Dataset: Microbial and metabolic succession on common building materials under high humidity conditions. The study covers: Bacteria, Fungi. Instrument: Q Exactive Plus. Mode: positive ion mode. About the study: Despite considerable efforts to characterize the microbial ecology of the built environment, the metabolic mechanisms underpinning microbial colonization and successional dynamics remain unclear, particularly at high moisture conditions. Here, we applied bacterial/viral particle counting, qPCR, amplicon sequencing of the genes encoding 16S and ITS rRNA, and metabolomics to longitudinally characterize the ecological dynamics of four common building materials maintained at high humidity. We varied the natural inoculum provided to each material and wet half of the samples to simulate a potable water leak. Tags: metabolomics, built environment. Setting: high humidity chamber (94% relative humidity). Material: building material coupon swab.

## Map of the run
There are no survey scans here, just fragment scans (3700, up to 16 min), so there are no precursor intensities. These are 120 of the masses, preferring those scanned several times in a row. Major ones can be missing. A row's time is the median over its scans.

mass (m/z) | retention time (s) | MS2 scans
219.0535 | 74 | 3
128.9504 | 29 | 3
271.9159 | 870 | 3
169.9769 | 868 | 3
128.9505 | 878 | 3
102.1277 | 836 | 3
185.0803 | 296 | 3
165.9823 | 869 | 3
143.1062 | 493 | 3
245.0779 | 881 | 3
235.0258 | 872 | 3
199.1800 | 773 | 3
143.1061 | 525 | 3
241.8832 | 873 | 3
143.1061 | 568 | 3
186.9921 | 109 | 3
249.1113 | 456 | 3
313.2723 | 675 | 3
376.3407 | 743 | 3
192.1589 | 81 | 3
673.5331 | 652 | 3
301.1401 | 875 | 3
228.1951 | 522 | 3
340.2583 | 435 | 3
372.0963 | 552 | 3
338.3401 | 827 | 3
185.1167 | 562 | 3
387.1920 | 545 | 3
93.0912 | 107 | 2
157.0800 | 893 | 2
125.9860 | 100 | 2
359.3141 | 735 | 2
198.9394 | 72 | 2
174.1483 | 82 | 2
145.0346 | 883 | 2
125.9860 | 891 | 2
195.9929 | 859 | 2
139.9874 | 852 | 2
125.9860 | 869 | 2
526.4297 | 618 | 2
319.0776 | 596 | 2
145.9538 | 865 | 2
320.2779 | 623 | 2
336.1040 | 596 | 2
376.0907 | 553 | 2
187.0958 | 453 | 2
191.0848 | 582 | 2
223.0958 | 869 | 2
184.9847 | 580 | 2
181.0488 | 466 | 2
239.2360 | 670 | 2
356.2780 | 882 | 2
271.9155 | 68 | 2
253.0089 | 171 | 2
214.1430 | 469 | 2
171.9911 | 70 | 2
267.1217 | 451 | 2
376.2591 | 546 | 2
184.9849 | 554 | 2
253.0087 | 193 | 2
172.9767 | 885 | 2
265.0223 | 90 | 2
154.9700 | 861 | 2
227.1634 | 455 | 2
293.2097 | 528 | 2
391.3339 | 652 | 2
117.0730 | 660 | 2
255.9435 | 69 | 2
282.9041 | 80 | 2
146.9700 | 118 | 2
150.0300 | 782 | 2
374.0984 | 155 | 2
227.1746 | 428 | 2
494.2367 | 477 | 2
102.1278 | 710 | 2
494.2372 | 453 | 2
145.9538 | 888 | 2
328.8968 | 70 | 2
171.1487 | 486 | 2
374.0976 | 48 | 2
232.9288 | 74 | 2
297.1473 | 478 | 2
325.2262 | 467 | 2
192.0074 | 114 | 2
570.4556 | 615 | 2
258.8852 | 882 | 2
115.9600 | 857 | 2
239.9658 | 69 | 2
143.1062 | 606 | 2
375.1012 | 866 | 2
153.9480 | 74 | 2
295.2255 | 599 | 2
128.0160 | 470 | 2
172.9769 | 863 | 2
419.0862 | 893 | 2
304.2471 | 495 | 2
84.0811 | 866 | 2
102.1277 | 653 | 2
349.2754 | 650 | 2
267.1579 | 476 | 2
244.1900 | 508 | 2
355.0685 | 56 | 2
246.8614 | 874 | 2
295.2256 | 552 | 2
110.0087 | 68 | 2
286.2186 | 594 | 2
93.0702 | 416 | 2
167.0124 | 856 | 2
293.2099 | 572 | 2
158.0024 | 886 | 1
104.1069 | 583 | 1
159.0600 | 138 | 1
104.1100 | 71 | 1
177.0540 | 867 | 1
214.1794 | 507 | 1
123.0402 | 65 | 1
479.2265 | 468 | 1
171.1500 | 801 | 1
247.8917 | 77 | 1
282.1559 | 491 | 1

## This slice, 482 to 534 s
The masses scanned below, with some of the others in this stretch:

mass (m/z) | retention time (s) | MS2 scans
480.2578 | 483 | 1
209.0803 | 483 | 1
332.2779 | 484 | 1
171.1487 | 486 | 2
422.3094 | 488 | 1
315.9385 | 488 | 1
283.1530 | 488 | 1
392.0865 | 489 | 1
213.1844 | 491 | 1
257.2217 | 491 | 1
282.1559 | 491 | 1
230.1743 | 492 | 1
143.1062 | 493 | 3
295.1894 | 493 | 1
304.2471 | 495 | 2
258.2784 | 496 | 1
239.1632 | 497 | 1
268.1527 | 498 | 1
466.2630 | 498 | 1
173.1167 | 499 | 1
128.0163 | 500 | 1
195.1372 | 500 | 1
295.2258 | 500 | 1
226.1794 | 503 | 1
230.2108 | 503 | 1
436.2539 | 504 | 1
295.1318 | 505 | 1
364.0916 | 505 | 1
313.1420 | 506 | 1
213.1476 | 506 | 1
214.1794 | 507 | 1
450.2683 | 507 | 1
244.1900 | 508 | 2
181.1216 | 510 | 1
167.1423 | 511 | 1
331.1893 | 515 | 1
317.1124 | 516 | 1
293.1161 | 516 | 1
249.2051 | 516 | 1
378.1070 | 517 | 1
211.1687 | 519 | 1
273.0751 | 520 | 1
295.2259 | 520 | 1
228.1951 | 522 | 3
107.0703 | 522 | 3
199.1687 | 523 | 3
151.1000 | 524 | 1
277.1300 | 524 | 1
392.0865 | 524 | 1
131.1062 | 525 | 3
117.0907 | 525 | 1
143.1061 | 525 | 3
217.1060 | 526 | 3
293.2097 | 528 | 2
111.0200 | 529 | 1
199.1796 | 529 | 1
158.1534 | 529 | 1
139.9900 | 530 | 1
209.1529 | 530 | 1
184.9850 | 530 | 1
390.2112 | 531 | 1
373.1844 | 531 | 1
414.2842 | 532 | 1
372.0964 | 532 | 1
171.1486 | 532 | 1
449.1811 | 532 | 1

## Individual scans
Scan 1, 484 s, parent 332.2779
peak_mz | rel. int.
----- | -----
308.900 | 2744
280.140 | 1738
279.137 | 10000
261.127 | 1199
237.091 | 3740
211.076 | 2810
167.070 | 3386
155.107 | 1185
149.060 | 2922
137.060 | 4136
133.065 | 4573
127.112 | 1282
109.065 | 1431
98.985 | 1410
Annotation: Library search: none. No formula scored well. Low-mass fragments fit 109.065 C7H9O+.

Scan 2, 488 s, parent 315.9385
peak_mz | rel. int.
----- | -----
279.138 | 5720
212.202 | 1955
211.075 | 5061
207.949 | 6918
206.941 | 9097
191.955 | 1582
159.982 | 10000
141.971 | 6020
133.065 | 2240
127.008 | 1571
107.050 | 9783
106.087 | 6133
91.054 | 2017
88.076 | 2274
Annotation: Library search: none. No formula scored well. Low-mass fragments fit 107.050 C7H7O+, 106.087 C4H12NO2+, 91.054 C7H7+, 88.076 C4H10NO+.

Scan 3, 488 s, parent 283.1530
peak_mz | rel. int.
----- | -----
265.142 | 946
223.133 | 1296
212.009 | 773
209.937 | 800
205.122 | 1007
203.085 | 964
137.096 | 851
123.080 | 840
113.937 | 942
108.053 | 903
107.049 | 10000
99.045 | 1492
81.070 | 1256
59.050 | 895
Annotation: C15H23O5+; most likely C15H22O5 as [M+H]+. No structure assigned. Estimated probability 0.91.
Peaks: m/z 265.142 C15H21O4+ (H2O lost); m/z 223.133 C13H19O3+ (C2H4O2 lost); m/z 205.122 C13H17O2+ (C2H6O3 lost); m/z 137.096 C9H13O+ (C6H10O4 lost); m/z 123.080 C8H11O+ (C7H12O4 lost); m/z 107.049 C7H7O+ (C8H16O4 lost); m/z 99.045 C5H7O2+ (C10H16O3 lost); m/z 81.070 C6H9+; m/z 59.050 C3H7O+
Candidates for C15H22O5 [M+H]+, with the chance of each: artemisinin, CC1CCC2C(C)C(=O)OC3OC4(C)CCC1C32OO4 (34%); something else (66%)

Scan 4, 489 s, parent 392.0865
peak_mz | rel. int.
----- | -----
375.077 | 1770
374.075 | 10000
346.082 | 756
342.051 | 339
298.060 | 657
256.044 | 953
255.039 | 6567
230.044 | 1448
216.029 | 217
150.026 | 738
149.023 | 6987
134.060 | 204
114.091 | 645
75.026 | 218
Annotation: C20H14N3O6+; most likely C20H13N3O6 as [M+H]+. No structure assigned. Estimated probability 0.86.
Peaks: m/z 374.075 C20H12N3O5+ (H2O lost); m/z 346.082 C19H12N3O4+ (CH2O2 lost); m/z 255.039 C13H7N2O4+ (C7H7NO2 lost); m/z 230.044 C12H8NO4+ (C8H6N2O2 lost); m/z 149.023 C8H5O3+

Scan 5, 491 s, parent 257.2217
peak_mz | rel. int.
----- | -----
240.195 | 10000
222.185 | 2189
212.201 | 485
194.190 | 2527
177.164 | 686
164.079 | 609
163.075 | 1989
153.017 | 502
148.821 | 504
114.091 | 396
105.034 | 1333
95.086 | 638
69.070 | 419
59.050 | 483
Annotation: C14H29N2O2+; most likely C14H25NO2 as [M+NH4]+. No structure assigned. Estimated probability 0.74.
Peaks: m/z 240.195 C14H26NO2+ (NH3 lost); m/z 222.185 C14H24NO+ (H2O + NH3 lost); m/z 212.201 C13H26NO+ (CH3NO lost); m/z 194.190 C13H24N+ (CH5NO2 lost); m/z 177.164 C13H21+; m/z 105.034 C7H5O+; m/z 95.086 C7H11+ (C7H18N2O2 lost); m/z 69.070 C5H9+ (C9H20N2O2 lost); m/z 59.050 C3H7O+ (C11H22N2O lost)

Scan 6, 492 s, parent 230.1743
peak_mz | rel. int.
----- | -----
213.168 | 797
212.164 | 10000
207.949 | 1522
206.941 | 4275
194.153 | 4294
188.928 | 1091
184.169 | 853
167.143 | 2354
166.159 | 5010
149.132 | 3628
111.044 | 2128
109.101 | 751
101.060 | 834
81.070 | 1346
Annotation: Ion formula C12H24NO3+; adduct and structure open. Estimated probability 1.00.
Peaks: m/z 212.164 C12H22NO2+ (H2O lost); m/z 194.153 C12H20NO+ (2 H2O lost); m/z 184.169 C11H22NO+ (CH2O2 lost); m/z 167.143 C11H19O+ (CH5NO2 lost); m/z 166.159 C11H20N+ (CH2O2 + H2O lost); m/z 149.132 C11H17+; m/z 111.044 C6H7O2+; m/z 109.101 C8H13+ (C4H11NO3 lost); m/z 101.060 C5H9O2+ (C7H15NO lost); m/z 81.070 C6H9+ (C6H15NO3 lost)

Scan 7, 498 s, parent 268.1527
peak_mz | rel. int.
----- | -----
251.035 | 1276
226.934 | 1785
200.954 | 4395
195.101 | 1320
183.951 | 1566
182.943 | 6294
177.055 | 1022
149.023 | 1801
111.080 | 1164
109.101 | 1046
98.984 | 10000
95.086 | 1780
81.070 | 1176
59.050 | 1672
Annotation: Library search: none. No formula scored well. Low-mass fragments fit 111.080 C7H11O+, 109.101 C8H13+, 95.086 C7H11+, 81.070 C6H9+, 59.050 C3H7O+.

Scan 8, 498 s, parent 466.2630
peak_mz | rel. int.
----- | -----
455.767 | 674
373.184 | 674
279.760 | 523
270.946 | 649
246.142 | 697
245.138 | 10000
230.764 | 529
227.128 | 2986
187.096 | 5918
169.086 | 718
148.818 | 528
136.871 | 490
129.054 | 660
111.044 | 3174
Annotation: C21H40NO10+; most likely C21H36O10 as [M+NH4]+. No structure assigned. Estimated probability 0.94.
Peaks: m/z 373.184 C18H29O8+; m/z 245.138 C12H21O5+; m/z 227.128 C12H19O4+; m/z 187.096 C9H15O4+; m/z 169.086 C9H13O3+; m/z 129.054 C6H9O3+; m/z 111.044 C6H7O2+
Candidates for C21H36O10 [M+NH4]+, with the chance of each: CC(O)COC(=O)CCCCC(=O)OCC(C)OC(=O)CCCCC(=O)OCC(C)O (in silico) (6%); CC(COC(=O)CCCCC(=O)O)OCC(C)OCC(C)OC(=O)CCCCC(=O)O (4%); something else (90%)

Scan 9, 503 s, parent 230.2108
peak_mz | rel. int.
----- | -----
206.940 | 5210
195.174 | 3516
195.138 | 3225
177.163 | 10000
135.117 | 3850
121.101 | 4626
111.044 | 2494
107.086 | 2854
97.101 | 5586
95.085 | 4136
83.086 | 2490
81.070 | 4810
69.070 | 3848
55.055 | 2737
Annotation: C13H28NO2+; most likely C13H24O2 as [M+NH4]+. No structure assigned. Estimated probability 0.93.
Peaks: m/z 195.174 C13H23O+ (H2O + NH3 lost); m/z 177.163 C13H21+ (2 H2O + NH3 lost); m/z 135.117 C10H15+; m/z 121.101 C9H13+; m/z 107.086 C8H11+; m/z 97.101 C7H13+ (C6H15NO2 lost); m/z 95.085 C7H11+; m/z 83.086 C6H11+ (C7H17NO2 lost); m/z 81.070 C6H9+; m/z 69.070 C5H9+ (C8H19NO2 lost); m/z 55.055 C4H7+ (C9H21NO2 lost)

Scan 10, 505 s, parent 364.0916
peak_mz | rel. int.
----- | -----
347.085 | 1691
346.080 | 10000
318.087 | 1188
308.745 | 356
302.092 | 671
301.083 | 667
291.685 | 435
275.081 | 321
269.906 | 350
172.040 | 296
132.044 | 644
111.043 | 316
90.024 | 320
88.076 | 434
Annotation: C19H14N3O5+; most likely C19H13N3O5 as [M+H]+. No structure assigned. Estimated probability 0.75.
Peaks: m/z 346.080 C19H12N3O4+ (H2O lost); m/z 318.087 C18H12N3O3+ (CH2O2 lost); m/z 302.092 C18H12N3O2+ (CH2O3 lost); m/z 132.044 C8H6NO+

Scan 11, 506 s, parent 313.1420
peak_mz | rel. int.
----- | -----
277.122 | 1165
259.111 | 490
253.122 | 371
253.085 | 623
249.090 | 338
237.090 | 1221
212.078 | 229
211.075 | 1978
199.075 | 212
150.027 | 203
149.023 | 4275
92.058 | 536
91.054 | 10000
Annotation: Ion formula C19H21O4+; adduct and structure open. Estimated probability 1.00.
Peaks: m/z 277.122 C19H17O2+ (2 H2O lost); m/z 259.111 C19H15O+ (3 H2O lost); m/z 253.085 C16H13O3+ (C3H8O lost); m/z 237.090 C16H13O2+ (C3H8O2 lost); m/z 211.075 C14H11O2+ (C5H10O2 lost); m/z 149.023 C8H5O3+ (C11H16O lost); m/z 91.054 C7H7+

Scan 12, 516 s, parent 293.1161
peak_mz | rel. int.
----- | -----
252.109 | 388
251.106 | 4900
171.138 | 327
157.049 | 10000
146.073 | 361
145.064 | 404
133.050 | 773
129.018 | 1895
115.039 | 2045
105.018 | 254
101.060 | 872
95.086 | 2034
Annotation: Ion formula C19H17O3+; adduct and structure open. A better scan would help confirm this. Much of the strong signal is not assigned to this ion.

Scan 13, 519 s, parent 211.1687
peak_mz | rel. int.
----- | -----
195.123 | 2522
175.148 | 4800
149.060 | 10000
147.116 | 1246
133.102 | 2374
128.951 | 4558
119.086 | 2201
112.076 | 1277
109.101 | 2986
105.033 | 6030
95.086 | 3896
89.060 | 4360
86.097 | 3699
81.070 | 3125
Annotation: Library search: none. No formula scored well. Neutral losses: 2 H2O to 175.148. Low-mass fragments fit 109.101 C8H13+, 95.086 C7H11+, 89.060 C4H9O2+, 81.070 C6H9+.

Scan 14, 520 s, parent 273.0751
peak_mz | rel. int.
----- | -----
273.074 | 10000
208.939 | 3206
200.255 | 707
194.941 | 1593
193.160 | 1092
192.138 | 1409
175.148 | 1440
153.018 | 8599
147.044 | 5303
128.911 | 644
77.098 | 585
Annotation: Tentatively naringenin, O=C1CC(c2ccc(O)cc2)Oc2cc(O)cc(O)c21 or a related isomer (C15H12O5, [M+H]+). Estimated probability 0.61.
Peaks: m/z 273.074 C15H13O5+ precursor; m/z 153.018 C7H5O4+ (C8H8O lost); m/z 147.044 C9H7O2+ (C6H6O3 lost)
Candidates for C15H12O5 [M+H]+, with the chance of each: naringenin, O=C1CC(c2ccc(O)cc2)Oc2cc(O)cc(O)c21 (27%); Naringenin chalcone, O=C(C=Cc1ccc(O)cc1)c1c(O)cc(O)cc1O (10%); something else (63%)

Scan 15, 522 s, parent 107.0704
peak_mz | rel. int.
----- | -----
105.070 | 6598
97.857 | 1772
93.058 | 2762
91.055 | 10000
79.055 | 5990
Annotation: Ion formula C4H11O3+; adduct and structure open. A better scan would help confirm this. Much of the strong signal is not assigned to this ion.

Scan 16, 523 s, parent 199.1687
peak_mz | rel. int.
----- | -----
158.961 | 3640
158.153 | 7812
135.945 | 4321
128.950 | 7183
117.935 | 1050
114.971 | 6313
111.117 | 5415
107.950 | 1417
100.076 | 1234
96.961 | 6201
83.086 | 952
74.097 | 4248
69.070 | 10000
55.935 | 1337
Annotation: C12H23O2+; most likely C12H22O2 as [M+H]+. No structure assigned. Much of the strong signal is not assigned to this ion.

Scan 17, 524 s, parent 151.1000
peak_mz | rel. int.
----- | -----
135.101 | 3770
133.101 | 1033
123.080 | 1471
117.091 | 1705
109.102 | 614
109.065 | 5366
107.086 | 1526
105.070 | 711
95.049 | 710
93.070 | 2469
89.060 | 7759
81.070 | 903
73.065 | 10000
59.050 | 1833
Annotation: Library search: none. No formula scored well. Low-mass fragments fit 123.080 C8H11O+, 109.102 C8H13+, 109.065 C7H9O+, 107.086 C8H11+, 105.070 C8H9+, 95.049 C6H7O+, 93.070 C7H9+, 81.070 C6H9+.

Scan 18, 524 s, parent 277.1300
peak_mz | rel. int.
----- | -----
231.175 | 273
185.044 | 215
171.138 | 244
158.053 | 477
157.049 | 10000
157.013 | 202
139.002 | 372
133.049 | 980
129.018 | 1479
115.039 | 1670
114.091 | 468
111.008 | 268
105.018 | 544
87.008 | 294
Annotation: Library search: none. No formula scored well. Low-mass fragments fit 115.039 C5H7O3+, 105.018 C3H5O4+.

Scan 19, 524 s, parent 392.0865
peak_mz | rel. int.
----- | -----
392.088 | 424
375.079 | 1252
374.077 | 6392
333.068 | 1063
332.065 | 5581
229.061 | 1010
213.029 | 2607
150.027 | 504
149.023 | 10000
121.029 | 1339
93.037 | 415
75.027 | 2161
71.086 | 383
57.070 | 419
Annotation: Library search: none. Tentative formulas, best first: C20H14N3O6+ 0.74; C18H16F2N3O3S+ 0.10. The first would be C20H13N3O6 as [M+H]+. If C20H14N3O6+: assigned product ions: 374.077 C20H12N3O5+, 332.065 C18H10N3O4+, 229.061 C12H9N2O3+, 149.023 C8H5O3+, 121.029 C7H5O2+. Neutral losses: H2O to 374.077.

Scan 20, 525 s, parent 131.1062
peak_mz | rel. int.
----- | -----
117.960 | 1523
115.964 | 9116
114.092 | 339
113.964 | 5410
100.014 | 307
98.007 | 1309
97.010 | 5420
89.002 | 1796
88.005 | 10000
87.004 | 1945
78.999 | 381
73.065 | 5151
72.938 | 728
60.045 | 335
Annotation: C7H15O2+; most likely C7H14O2 as [M+H]+. No structure assigned. Much of the strong signal is not assigned to this ion.

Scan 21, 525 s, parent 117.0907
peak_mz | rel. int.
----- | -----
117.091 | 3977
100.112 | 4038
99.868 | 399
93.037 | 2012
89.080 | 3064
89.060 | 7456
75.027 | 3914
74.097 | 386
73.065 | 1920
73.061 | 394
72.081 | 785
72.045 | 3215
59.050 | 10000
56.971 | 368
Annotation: Tentative composition C6H13O2+. Possibly formed in the source. Estimated probability 0.76.
Peaks: m/z 117.091 C6H13O2+ precursor; m/z 89.060 C4H9O2+ (C2H4 lost); m/z 73.065 C4H9O+ (C2H4O lost); m/z 59.050 C3H7O+ (C3H6O lost)

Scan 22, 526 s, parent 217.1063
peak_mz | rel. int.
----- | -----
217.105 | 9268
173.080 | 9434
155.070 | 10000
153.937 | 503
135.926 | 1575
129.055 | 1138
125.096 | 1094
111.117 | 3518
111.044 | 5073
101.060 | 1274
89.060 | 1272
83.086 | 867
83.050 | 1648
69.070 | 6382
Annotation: C10H17O5+; most likely C10H16O5 as [M+H]+. No structure assigned. Estimated probability 0.80.
Peaks: m/z 217.105 C10H17O5+ precursor; m/z 173.080 C8H13O4+ (C2H4O lost); m/z 155.070 C8H11O3+ (C2H6O2 lost); m/z 129.055 C6H9O3+ (C4H8O2 lost); m/z 125.096 C8H13O+ (C2H4O4 lost); m/z 111.117 C8H15+ (C2H2O5 lost); m/z 111.044 C6H7O2+ (C4H10O3 lost); m/z 101.060 C5H9O2+ (C5H8O3 lost); m/z 89.060 C4H9O2+ (C6H8O3 lost); m/z 83.086 C6H11+ (C4H6O5 lost); m/z 83.050 C5H7O+ (C5H10O4 lost); m/z 69.070 C5H9+ (C5H8O5 lost)
Candidates, with the chance of each: Lactone G (AA-DEG), O=C1CCCCC(=O)OCCOCCO1 as [M+H]+ (12%); bis(2-hydroxyethyl) hexanedioate, O=C(CCCCC(=O)OCCO)OCCO as [M+H-H2O]+ (5%); 6-[2-(2-hydroxyethoxy)ethoxy]-6-oxohexanoic acid, O=C(O)CCCCC(=O)OCCOCCO as [M+H-H2O]+ (4%); something else (79%)

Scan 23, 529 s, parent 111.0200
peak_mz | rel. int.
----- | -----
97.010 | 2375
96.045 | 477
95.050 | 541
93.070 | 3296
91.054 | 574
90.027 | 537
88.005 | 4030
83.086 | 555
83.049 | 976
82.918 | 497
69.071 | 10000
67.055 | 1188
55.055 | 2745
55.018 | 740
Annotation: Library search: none. No formula scored well. Low-mass fragments fit 55.018 C3H3O+.

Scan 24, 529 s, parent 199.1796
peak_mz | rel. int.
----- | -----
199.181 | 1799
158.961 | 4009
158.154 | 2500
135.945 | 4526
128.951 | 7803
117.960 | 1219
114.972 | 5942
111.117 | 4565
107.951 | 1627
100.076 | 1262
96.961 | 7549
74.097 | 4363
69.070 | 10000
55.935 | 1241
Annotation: Tentative composition C11H23N2O+. This ion alone may not settle the call. Much of the strong signal is not assigned to this ion.

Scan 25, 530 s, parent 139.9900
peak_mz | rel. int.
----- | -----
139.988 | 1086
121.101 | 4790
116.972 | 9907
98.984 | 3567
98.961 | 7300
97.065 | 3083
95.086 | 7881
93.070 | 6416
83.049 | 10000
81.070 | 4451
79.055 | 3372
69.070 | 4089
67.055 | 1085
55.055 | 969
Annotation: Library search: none. No formula scored well.

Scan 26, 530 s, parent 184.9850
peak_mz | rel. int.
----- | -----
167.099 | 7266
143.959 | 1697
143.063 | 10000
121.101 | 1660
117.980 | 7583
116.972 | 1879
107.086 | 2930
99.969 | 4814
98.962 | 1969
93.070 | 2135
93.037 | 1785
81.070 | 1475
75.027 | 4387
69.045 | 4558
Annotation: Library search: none. No formula scored well.

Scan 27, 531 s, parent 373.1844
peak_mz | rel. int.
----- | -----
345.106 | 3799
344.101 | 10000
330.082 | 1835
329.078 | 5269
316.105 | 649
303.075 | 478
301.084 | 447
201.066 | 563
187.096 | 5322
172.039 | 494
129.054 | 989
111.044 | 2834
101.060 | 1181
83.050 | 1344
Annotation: Ion formula C18H29O8+; adduct and structure open. A better scan would help confirm this. Much of the strong signal is not assigned to this ion.

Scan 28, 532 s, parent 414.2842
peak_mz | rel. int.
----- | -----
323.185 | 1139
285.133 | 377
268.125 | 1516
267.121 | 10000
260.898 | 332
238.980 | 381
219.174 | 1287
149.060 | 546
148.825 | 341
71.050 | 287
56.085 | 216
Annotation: Ion formula C22H40NO6+; adduct and structure open. Much of the strong signal is not assigned to this ion.

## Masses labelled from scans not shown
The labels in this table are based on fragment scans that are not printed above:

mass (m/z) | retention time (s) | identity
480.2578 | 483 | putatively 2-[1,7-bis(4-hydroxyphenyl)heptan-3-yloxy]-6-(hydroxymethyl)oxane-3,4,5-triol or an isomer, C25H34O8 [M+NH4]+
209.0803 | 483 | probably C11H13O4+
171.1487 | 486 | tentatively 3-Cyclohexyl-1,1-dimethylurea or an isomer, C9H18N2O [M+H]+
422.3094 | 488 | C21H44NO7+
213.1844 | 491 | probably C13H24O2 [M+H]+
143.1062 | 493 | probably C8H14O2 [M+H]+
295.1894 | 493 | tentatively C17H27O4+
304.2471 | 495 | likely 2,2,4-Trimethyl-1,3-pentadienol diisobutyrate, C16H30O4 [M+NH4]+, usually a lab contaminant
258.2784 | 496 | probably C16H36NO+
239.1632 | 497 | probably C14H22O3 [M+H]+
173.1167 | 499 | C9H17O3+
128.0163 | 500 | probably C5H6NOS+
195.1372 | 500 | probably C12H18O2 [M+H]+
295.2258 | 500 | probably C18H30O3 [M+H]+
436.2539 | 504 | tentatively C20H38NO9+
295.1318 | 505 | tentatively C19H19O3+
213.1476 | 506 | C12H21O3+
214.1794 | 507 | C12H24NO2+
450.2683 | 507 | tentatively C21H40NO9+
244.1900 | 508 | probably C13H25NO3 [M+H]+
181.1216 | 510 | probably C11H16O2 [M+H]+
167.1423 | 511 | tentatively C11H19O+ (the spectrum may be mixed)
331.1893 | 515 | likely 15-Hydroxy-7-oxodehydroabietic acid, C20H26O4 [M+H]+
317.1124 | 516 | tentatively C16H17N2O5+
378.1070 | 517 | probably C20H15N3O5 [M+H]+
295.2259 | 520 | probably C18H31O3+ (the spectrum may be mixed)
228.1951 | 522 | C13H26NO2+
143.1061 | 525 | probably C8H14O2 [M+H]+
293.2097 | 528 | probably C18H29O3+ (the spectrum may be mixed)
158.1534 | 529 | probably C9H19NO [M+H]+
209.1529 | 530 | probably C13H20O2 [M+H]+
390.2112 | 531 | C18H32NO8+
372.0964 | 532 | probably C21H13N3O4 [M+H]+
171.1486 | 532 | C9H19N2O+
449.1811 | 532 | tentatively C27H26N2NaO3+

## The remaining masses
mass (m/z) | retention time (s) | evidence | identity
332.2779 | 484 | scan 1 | not assigned
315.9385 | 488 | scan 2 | not assigned
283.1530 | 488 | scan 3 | probably C15H22O5 [M+H]+
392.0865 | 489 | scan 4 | probably C20H13N3O6 [M+H]+
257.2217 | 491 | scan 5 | probably C14H25NO2 [M+NH4]+
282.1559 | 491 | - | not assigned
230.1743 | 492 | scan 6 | C12H24NO3+
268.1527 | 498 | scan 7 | not assigned
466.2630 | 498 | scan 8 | probably C21H36O10 [M+NH4]+
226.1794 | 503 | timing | probably [M+H-H2O]+ of the molecule that gives 244.1900 (C13H25NO3)
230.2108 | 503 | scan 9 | probably C13H24O2 [M+NH4]+
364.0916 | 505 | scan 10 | probably C19H13N3O5 [M+H]+
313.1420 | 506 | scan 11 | C19H21O4+
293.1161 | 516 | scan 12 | probably C19H17O3+ (the spectrum may be mixed)
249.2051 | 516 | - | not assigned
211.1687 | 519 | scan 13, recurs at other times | not assigned (perhaps background, or a peak's tail)
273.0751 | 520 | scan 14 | tentatively naringenin or an isomer, C15H12O5 [M+H]+
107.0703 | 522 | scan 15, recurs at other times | probably C4H11O3+ (the spectrum may be mixed) (perhaps background, or a peak's tail)
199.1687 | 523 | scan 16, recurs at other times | probably C12H22O2 [M+H]+ (the spectrum may be mixed) (perhaps background, or a peak's tail)
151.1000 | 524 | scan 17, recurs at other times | not assigned (perhaps background, or a peak's tail)
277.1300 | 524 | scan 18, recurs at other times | not assigned (perhaps background, or a peak's tail)
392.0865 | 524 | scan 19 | not assigned
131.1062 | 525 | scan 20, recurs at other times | probably C7H14O2 [M+H]+ (the spectrum may be mixed) (perhaps background, or a peak's tail)
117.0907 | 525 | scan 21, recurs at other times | tentatively C6H13O2+ (perhaps background, or a peak's tail)
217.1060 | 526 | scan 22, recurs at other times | probably C10H16O5 [M+H]+ (perhaps background, or a peak's tail)
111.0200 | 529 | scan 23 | not assigned
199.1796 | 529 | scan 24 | tentatively C11H23N2O+ (the spectrum may be mixed)
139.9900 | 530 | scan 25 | not assigned
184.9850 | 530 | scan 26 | not assigned
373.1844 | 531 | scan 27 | probably C18H29O8+ (the spectrum may be mixed)
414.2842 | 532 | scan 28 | probably C22H40NO6+ (the spectrum may be mixed)

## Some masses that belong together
- At 508 s, 2 masses probably come from one molecule, C13H25NO3: 244.1900 [M+H]+ and 226.1794 [M+H-H2O]+.